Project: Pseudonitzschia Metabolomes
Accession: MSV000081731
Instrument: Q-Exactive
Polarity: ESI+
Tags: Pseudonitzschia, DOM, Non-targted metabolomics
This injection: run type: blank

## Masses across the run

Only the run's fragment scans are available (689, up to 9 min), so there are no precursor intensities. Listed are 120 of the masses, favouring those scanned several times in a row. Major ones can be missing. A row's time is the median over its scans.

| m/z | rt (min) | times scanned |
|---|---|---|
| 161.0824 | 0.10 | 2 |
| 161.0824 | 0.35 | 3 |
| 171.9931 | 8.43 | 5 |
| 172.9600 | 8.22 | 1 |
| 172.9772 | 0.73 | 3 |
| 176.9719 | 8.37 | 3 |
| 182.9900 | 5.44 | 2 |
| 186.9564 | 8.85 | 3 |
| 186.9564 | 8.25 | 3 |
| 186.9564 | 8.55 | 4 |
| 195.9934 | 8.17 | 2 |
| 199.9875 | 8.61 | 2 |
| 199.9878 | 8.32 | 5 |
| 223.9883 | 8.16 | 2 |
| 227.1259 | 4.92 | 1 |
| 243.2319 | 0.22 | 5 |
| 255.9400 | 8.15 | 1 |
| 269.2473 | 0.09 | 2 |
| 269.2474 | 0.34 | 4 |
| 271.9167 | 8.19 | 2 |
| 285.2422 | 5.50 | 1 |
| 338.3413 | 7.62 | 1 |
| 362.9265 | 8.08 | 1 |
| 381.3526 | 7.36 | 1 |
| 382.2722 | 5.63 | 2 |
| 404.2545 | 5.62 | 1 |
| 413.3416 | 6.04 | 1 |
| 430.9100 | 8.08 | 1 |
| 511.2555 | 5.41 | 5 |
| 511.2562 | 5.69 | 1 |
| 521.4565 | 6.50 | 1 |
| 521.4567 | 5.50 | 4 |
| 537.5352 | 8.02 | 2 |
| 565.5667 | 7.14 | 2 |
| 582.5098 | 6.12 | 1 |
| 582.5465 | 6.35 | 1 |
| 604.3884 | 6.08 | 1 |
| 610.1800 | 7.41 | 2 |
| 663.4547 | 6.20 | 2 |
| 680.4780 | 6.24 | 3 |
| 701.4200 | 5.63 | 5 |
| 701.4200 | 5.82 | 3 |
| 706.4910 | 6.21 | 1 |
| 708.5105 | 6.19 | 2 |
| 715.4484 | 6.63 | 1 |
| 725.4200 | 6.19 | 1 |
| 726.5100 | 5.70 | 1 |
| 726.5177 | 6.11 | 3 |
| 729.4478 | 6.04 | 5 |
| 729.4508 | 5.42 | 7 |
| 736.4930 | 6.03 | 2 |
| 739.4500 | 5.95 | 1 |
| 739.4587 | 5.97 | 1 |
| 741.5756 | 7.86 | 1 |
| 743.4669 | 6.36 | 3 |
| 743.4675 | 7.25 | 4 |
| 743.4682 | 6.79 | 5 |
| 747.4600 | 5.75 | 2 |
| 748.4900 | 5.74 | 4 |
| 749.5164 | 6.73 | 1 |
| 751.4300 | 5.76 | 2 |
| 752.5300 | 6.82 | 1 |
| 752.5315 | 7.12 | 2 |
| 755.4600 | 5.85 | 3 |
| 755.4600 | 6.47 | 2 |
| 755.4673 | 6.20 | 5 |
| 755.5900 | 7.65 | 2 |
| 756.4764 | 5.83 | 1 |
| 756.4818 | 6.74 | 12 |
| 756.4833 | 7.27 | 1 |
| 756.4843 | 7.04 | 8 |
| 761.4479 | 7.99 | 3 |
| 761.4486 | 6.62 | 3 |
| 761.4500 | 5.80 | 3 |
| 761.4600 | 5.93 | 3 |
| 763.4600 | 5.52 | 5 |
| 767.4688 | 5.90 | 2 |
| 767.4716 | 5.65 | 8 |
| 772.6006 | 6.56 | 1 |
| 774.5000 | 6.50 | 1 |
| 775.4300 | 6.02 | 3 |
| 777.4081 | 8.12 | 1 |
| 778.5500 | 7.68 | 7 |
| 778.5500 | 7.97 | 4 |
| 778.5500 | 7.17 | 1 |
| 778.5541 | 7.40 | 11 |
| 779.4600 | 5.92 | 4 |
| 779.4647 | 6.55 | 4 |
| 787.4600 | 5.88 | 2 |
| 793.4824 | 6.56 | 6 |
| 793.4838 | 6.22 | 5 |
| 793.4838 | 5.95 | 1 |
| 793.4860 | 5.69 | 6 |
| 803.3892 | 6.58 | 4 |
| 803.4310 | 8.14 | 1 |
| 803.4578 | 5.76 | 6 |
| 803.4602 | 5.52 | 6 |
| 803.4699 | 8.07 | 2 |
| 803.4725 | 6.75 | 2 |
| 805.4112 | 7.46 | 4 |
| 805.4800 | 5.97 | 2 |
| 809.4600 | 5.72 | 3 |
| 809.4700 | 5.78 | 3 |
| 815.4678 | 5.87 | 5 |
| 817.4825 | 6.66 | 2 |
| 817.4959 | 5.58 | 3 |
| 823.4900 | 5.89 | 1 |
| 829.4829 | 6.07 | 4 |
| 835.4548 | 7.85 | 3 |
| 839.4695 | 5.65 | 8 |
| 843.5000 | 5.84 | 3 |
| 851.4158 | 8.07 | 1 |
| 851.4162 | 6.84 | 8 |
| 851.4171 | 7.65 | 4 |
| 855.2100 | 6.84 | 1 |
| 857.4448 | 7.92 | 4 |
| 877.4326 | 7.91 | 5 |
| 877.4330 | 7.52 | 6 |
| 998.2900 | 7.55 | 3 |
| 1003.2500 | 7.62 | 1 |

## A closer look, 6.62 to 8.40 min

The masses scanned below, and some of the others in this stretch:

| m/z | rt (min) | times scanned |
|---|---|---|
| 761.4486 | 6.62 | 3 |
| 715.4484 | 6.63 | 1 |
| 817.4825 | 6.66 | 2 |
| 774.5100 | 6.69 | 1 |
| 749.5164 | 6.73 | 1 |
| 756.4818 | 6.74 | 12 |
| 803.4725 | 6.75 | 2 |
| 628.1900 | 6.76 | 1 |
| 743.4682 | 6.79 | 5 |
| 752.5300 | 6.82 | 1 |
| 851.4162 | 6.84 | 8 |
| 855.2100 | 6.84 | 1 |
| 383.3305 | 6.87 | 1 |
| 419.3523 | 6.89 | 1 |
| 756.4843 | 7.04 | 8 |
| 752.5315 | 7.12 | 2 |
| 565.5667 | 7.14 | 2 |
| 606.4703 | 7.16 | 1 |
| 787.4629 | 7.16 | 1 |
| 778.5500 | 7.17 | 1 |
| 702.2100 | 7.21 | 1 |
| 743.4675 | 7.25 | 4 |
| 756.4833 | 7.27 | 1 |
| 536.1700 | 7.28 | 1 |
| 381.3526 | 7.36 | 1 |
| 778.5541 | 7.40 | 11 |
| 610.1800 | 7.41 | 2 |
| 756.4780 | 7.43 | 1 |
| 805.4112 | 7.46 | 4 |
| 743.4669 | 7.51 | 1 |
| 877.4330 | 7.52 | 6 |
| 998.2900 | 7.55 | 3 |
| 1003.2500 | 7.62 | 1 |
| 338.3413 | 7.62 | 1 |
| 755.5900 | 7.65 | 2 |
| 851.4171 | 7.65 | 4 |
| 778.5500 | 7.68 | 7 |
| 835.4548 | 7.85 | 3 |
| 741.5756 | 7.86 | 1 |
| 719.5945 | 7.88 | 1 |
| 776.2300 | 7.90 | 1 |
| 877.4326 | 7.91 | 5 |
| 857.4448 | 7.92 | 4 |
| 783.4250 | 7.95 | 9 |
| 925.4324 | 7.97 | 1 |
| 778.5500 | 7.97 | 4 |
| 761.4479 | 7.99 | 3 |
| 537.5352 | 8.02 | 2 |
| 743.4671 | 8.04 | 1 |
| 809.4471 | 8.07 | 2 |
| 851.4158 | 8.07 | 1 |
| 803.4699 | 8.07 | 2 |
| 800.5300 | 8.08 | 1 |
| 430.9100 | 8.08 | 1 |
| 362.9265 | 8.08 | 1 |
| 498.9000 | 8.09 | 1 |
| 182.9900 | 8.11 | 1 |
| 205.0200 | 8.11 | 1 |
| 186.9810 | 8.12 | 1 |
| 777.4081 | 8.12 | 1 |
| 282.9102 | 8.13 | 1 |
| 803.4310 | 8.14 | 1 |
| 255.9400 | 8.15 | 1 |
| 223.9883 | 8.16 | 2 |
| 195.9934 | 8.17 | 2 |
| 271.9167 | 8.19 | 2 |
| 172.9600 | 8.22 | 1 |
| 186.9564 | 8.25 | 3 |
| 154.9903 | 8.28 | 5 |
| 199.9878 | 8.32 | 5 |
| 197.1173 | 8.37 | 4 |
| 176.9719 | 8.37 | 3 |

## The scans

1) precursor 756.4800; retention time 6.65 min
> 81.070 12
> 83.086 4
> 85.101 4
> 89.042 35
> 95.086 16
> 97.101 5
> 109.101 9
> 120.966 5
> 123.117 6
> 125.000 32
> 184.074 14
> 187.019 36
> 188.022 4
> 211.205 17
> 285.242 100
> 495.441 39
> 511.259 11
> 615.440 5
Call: Ion formula probably C38H72NNaO10P+. This ion alone may not settle the call. Confidence 0.88.
Fragment ions:
- 81.070 = C6H9+
- 83.086 = C6H11+
- 85.101 = C6H13+
- 95.086 = C7H11+
- 97.101 = C7H13+
- 109.101 = C8H13+
- 123.117 = C9H15+
- 211.205 = C14H27O+
- 285.242 = C17H33O3+
- 495.441 = C31H59O4+
- 615.440 = C34H64O7P+

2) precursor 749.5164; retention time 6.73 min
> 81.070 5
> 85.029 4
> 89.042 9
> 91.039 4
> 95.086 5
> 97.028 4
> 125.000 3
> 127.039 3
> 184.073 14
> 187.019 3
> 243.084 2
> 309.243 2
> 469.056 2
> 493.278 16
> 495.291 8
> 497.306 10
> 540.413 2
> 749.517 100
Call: By mass alone: 97.028 C5H5O2+, 95.086 C7H11+, 91.039 C3H7O3+, 85.029 C4H5O2+, 81.070 C6H9+.

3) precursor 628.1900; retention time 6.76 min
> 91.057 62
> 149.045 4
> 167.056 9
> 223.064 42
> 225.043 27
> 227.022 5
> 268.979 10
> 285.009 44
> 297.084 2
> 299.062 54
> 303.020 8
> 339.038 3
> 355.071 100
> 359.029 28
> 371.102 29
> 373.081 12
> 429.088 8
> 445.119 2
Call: Likely siloxane background ion. Confidence 0.95.

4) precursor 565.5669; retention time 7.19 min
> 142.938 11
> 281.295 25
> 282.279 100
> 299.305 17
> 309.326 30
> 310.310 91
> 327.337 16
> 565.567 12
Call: [M+H]+ of C36H72N2O2; probably N-[2-(hexadecanoylamino)ethyl]octadecanamide, CCCCCCCCCCCCCCCCCC(=O)NCCNC(=O)CCCCCCCCCCCCCCC or a near isomer. Confidence 0.73.
Fragment ions:
- 281.295 = C18H37N2+
- 282.279 = C18H36NO+
- 299.305 = C18H39N2O+
- 309.326 = C20H41N2+
- 310.310 = C20H40NO+
- 327.337 = C20H43N2O+
- 565.567 = C36H73N2O2+ precursor

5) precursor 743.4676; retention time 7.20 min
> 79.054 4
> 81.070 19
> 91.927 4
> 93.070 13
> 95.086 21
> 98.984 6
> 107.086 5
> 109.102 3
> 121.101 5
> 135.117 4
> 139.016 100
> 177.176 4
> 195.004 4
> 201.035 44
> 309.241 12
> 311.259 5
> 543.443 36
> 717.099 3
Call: By mass alone: 121.101 C9H13+, 107.086 C8H11+, 95.086 C7H11+, 93.070 C7H9+, 81.070 C6H9+.

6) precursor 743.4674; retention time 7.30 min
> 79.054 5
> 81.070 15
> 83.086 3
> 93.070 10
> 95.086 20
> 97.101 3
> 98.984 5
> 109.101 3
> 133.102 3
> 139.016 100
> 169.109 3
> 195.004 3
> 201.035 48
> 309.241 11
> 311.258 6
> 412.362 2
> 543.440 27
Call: By mass alone: 95.086 C7H11+, 93.070 C7H9+, 81.070 C6H9+.

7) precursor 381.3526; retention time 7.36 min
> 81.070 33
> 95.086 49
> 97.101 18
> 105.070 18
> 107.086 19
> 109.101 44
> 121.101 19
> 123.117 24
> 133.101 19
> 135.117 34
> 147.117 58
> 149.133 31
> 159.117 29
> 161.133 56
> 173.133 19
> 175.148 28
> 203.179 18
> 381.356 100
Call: Candidate ion formulas, none certain: C28H45+ 0.78. Under C28H45+: fragments: 203.179 C15H23+, 175.148 C13H19+, 173.133 C13H17+, 161.133 C12H17+, 159.117 C12H15+, 149.133 C11H17+, 147.117 C11H15+, 135.117 C10H15+, 133.101 C10H13+, 123.117 C9H15+, 121.101 C9H13+, 109.101 C8H13+, 107.086 C8H11+, 105.070 C8H9+, 97.101 C7H13+, 95.086 C7H11+, 81.070 C6H9+.

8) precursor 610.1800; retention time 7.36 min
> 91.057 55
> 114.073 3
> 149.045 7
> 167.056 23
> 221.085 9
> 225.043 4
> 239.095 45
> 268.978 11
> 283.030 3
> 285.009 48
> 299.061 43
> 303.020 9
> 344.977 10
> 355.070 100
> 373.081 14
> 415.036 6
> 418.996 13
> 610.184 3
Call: Likely siloxane background ion. Confidence 0.95.

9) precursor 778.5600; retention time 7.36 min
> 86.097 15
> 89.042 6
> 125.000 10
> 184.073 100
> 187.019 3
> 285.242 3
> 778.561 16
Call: Tentatively the lipid PC 33:1;O2 (C41H80NO10P, [M+H]+). Confidence 0.56.
Fragment ions:
- 86.097 = C5H12N+
- 125.000 = C2H6O4P+
- 184.073 = C5H15NO4P+
- 778.561 = C41H81NO10P+ precursor

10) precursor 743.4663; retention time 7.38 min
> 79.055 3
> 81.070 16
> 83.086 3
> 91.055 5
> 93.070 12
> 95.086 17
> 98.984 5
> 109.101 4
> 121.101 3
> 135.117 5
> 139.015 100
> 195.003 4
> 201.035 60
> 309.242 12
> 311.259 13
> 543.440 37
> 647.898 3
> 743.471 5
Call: By mass alone: 95.086 C7H11+, 93.070 C7H9+, 81.070 C6H9+.

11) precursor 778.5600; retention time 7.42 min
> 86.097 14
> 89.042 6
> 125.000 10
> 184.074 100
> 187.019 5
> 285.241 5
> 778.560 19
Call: Tentatively the lipid PC 33:1;O2 (C41H80NO10P, [M+H]+). Confidence 0.56.
Fragment ions:
- 86.097 = C5H12N+
- 125.000 = C2H6O4P+
- 184.074 = C5H15NO4P+
- 778.560 = C41H81NO10P+ precursor

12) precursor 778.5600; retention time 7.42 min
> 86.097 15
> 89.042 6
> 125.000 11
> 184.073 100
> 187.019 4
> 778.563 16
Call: Tentatively the lipid PC 33:1;O2 (C41H80NO10P, [M+H]+). Confidence 0.56.
Fragment ions:
- 86.097 = C5H12N+
- 125.000 = C2H6O4P+
- 184.073 = C5H15NO4P+
- 778.563 = C41H81NO10P+ precursor

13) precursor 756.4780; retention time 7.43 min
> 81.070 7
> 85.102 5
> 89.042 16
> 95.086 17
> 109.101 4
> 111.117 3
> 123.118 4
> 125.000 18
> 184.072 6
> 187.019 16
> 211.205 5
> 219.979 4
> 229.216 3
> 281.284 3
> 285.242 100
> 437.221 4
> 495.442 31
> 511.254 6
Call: By mass alone: 95.086 C7H11+, 81.070 C6H9+.

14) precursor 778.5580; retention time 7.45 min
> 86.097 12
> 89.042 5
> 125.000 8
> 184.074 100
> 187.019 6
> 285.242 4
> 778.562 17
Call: Tentatively the lipid PC 33:1;O2 (C41H80NO10P, [M+H]+). Confidence 0.56.
Fragment ions:
- 86.097 = C5H12N+
- 125.000 = C2H6O4P+
- 184.074 = C5H15NO4P+
- 285.242 = C17H33O3+
- 778.562 = C41H81NO10P+ precursor

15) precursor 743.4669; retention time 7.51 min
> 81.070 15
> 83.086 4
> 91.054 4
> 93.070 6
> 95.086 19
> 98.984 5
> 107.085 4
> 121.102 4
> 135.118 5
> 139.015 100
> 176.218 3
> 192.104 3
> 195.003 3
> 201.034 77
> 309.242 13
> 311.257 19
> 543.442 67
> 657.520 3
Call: By mass alone: 95.086 C7H11+, 93.070 C7H9+, 81.070 C6H9+.

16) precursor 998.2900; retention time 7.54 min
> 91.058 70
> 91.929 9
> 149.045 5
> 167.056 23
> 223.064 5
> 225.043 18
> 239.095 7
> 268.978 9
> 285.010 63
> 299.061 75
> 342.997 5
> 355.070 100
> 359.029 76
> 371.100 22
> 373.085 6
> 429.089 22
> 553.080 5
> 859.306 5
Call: Likely siloxane background ion. Confidence 0.95.

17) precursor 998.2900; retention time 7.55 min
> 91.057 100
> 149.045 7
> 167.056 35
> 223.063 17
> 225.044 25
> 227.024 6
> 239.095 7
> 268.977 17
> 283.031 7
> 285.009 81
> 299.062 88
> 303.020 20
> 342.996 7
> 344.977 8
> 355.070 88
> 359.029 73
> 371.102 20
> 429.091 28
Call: Likely siloxane background ion. Confidence 0.95.

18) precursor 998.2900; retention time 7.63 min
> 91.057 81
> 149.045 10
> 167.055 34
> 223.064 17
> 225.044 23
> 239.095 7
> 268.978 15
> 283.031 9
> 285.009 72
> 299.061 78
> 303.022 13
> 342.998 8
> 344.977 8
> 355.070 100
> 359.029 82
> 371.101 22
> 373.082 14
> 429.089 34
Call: Likely siloxane background ion. Confidence 0.95.

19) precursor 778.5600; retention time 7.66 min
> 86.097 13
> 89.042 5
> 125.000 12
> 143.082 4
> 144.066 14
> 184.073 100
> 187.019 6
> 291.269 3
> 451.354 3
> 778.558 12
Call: Tentatively the lipid PC 33:1;O2 (C41H80NO10P, [M+H]+). Confidence 0.55.
Fragment ions:
- 86.097 = C5H12N+
- 125.000 = C2H6O4P+
- 144.066 = C6H10NO3+
- 184.073 = C5H15NO4P+
- 778.558 = C41H81NO10P+ precursor

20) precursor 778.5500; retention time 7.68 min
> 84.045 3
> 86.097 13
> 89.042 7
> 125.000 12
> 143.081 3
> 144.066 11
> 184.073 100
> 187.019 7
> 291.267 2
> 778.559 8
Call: By mass alone: 144.066 C6H10NO3+, 86.097 C5H12N+.

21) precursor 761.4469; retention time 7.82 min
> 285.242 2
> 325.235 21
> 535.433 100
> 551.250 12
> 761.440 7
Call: Tentatively the lipid SQDG 28:0 (C37H70O12S, [M+Na]+). Confidence 0.56.
Fragment ions:
- 325.235 = C17H34NaO4+
- 551.250 = C23H44NaO11S+
- 761.440 = C37H70NaO12S+ precursor

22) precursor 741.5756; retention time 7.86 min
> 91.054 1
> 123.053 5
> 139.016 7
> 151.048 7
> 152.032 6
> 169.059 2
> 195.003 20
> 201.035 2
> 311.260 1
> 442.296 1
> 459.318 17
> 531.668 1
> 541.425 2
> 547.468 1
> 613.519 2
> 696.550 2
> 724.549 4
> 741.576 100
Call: Precursor loses NH3 to 724.549. By mass alone: 91.054 C7H7+.

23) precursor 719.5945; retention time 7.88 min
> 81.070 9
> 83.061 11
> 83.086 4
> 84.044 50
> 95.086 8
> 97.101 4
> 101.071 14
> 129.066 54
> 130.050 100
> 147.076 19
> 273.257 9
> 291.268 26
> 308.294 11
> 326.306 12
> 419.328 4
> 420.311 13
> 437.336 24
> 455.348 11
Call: Ion formula probably C43H79N2O6+. Confidence 0.69.
Fragment ions:
- 81.070 = C6H9+
- 83.061 = C4H7N2+
- 83.086 = C6H11+
- 84.044 = C4H6NO+
- 95.086 = C7H11+
- 101.071 = C4H9N2O+
- 129.066 = C5H9N2O2+
- 130.050 = C5H8NO3+
- 147.076 = C5H11N2O3+
- 273.257 = C20H33+
- 291.268 = C20H35O+
- 308.294 = C20H38NO+
- 326.306 = C20H40NO2+
- 419.328 = C25H43N2O3+
- 420.311 = C25H42NO4+
- 437.336 = C25H45N2O4+
- 455.348 = C25H47N2O5+
Possible structures for C43H78N2O6 [M+H]+ (probability):
- CCCCCCCCC=CCCCCCCCC(=O)OC(CCCCCCCC=CCCCCCCCC)CC(=O)NC(CCC(N)=O)C(=O)O (in silico), p=11%
- CCCCCCCCC=CCCCCCCCC(=O)OC(C=CCCCCCCCC)CCCCCCCCC(=O)NC(CCC(N)=O)C(=O)O (in silico), p=3%
- CCCCCCC=CCCCCCCCC(=O)OC(CCCC=CCCCCCCCC)CCCCCCCC(=O)NC(CCC(N)=O)C(=O)O (in silico), p=3%
- something else, p=83%

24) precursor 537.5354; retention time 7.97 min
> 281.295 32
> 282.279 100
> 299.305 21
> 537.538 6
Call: Tentatively N-[2-(hexadecanoylamino)ethyl]hexadecanamide, CCCCCCCCCCCCCCCC(=O)NCCNC(=O)CCCCCCCCCCCCCCC or a related isomer (C34H68N2O2, [M+H]+). Confidence 0.51.
Fragment ions:
- 281.295 = C18H37N2+
- 282.279 = C18H36NO+
- 299.305 = C18H39N2O+
- 537.538 = C34H69N2O2+ precursor
Possible structures for C34H68N2O2 [M+H]+ (probability):
- N-[2-(hexadecanoylamino)ethyl]hexadecanamide, CCCCCCCCCCCCCCCC(=O)NCCNC(=O)CCCCCCCCCCCCCCC, p=42%
- 2-hexyl-N-[2-(2-hexyldecanoylamino)ethyl]decanamide, CCCCCCCCC(CCCCCC)C(=O)NCCNC(=O)C(CCCCCC)CCCCCCCC, p=4%
- something else, p=54%

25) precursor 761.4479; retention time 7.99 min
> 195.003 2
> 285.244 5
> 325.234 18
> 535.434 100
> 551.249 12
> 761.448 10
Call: Tentatively the lipid SQDG 28:0 (C37H70O12S, [M+Na]+). Confidence 0.56.
Fragment ions:
- 285.244 = C17H33O3+
- 325.234 = C17H34NaO4+
- 535.434 = C31H60NaO5+
- 551.249 = C23H44NaO11S+
- 761.448 = C37H70NaO12S+ precursor

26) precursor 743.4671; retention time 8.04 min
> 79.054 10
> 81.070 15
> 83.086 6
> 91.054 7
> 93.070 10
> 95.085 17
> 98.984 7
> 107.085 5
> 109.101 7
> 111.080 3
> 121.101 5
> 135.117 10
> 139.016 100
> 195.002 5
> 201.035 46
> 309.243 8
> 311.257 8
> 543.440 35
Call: By mass alone: 135.117 C10H15+, 121.101 C9H13+, 109.101 C8H13+, 107.085 C8H11+, 95.085 C7H11+, 93.070 C7H9+, 91.054 C7H7+, 83.086 C6H11+, 81.070 C6H9+, 79.054 C6H7+.

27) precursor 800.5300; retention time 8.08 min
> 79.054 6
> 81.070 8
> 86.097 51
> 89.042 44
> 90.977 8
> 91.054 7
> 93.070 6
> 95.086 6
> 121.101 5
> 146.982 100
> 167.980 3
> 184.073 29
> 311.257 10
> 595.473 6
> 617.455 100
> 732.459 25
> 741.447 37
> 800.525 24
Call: By mass alone: 121.101 C9H13+, 95.086 C7H11+, 93.070 C7H9+, 91.054 C7H7+, 86.097 C5H12N+, 81.070 C6H9+, 79.054 C6H7+.

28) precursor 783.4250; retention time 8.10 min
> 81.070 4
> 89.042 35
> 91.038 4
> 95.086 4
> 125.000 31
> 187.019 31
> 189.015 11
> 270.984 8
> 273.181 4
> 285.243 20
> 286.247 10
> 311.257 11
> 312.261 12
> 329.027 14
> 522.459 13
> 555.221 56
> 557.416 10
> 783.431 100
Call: By mass alone: 95.086 C7H11+, 81.070 C6H9+.

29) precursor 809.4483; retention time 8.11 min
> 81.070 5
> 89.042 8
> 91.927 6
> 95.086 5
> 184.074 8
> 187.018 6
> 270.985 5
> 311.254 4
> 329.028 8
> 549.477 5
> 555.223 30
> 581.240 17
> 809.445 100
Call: By mass alone: 95.086 C7H11+, 81.070 C6H9+.

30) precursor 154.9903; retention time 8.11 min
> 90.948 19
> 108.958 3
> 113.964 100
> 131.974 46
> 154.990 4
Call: Likely inorganic or metal-containing ion. Confidence 0.80.

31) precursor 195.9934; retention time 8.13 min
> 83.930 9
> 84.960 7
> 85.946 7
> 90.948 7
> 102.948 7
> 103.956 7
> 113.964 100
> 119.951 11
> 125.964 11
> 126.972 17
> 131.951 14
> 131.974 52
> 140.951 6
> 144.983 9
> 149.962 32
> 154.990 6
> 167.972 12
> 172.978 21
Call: Likely inorganic or metal-containing ion. Confidence 0.80.

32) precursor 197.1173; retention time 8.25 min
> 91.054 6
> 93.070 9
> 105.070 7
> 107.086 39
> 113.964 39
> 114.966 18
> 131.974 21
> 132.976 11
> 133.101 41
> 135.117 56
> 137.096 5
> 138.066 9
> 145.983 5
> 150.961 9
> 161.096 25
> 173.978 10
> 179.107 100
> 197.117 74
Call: C11H16O3, [M+H]+: Loliolide or an isomer (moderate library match). CC1(C)CC(O)CC2(C)OC(=O)C=C12.
Fragment ions:
- 91.054 = C7H7+
- 93.070 = C7H9+
- 105.070 = C8H9+ loss of C3H8O3
- 107.086 = C8H11+ loss of C3H6O3
- 133.101 = C10H13+ loss of CH2O2 + H2O
- 135.117 = C10H15+ loss of CH2O3
- 137.096 = C9H13O+ loss of C2H4O2
- 161.096 = C11H13O+ loss of 2 H2O
- 179.107 = C11H15O2+ loss of H2O
- 197.117 = C11H17O3+ precursor

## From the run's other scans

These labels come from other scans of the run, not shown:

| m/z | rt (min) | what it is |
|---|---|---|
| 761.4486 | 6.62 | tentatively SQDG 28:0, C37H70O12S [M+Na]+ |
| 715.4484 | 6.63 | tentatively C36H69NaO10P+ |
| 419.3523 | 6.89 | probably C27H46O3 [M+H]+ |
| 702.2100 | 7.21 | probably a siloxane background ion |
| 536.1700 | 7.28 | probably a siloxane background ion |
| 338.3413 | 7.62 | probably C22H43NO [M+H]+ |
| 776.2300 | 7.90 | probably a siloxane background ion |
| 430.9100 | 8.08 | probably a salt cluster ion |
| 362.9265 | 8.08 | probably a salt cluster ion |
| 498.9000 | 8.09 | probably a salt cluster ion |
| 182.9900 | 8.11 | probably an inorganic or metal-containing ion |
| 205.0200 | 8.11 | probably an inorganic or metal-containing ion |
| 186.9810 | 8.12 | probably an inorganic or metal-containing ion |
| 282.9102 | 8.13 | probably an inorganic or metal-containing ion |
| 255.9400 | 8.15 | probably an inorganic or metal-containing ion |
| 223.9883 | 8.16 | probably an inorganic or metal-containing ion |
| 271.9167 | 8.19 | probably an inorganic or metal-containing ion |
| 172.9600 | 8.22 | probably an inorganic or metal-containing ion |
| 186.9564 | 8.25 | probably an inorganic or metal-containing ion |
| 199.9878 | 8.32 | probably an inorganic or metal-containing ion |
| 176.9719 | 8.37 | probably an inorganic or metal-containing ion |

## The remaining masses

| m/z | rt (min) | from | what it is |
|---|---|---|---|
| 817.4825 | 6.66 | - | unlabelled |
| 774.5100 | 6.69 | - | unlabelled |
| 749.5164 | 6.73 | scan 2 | unlabelled |
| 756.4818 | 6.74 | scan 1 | tentatively C38H72NNaO10P+ |
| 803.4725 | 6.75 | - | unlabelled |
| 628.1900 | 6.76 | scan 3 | probably a siloxane background ion |
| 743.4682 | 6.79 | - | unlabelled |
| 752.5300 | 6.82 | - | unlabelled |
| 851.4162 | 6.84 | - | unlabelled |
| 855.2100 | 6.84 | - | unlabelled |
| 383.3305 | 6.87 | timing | probably [M+H-2H2O]+ of the molecule that gives 419.3523 (C27H46O3) |
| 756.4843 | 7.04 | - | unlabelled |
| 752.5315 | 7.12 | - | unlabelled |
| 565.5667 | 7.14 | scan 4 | likely N-[2-(hexadecanoylamino)ethyl]octadecanamide or an isomer, C36H72N2O2 [M+H]+, usually a lab contaminant |
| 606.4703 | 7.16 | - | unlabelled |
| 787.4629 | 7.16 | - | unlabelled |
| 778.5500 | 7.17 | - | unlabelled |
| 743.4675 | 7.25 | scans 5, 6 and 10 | unlabelled |
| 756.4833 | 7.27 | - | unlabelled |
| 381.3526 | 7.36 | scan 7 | unlabelled |
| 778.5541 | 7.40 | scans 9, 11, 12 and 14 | tentatively PC 33:1;O2, C41H80NO10P [M+H]+ |
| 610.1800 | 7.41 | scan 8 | probably a siloxane background ion |
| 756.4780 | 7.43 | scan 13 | unlabelled |
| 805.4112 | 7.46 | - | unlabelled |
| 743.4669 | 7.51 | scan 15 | unlabelled |
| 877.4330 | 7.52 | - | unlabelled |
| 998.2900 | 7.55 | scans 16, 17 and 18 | probably a siloxane background ion |
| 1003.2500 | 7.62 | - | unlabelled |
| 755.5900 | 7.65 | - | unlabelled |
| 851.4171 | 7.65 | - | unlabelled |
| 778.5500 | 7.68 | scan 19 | tentatively PC 33:1;O2, C41H80NO10P [M+H]+ |
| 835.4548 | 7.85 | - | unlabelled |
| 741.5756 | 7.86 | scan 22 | unlabelled |
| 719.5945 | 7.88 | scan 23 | tentatively C43H79N2O6+ |
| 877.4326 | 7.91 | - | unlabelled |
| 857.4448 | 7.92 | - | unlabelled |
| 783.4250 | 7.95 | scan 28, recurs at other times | unlabelled (perhaps background, or a peak's tail) |
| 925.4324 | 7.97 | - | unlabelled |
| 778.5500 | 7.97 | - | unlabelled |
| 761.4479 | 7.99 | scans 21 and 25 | tentatively SQDG 28:0, C37H70O12S [M+Na]+ |
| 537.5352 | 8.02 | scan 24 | tentatively N-[2-(hexadecanoylamino)ethyl]hexadecanamide or an isomer, C34H68N2O2 [M+H]+, usually a lab contaminant |
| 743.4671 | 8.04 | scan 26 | unlabelled |
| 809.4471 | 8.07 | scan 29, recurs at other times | unlabelled (perhaps background, or a peak's tail) |
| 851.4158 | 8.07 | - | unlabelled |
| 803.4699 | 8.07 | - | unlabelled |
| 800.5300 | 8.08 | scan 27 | unlabelled |
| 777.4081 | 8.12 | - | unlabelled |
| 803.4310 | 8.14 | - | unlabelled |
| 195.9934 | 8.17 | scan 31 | probably an inorganic or metal-containing ion |
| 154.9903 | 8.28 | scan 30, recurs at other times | probably an inorganic or metal-containing ion (perhaps background, or a peak's tail) |
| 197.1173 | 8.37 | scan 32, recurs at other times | tentatively Loliolide or an isomer, C11H16O3 [M+H]+ (perhaps background, or a peak's tail) |

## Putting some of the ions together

- At 6.89 min, 2 masses probably come from one molecule, C27H46O3: 419.3523 [M+H]+ and 383.3305 [M+H-2H2O]+.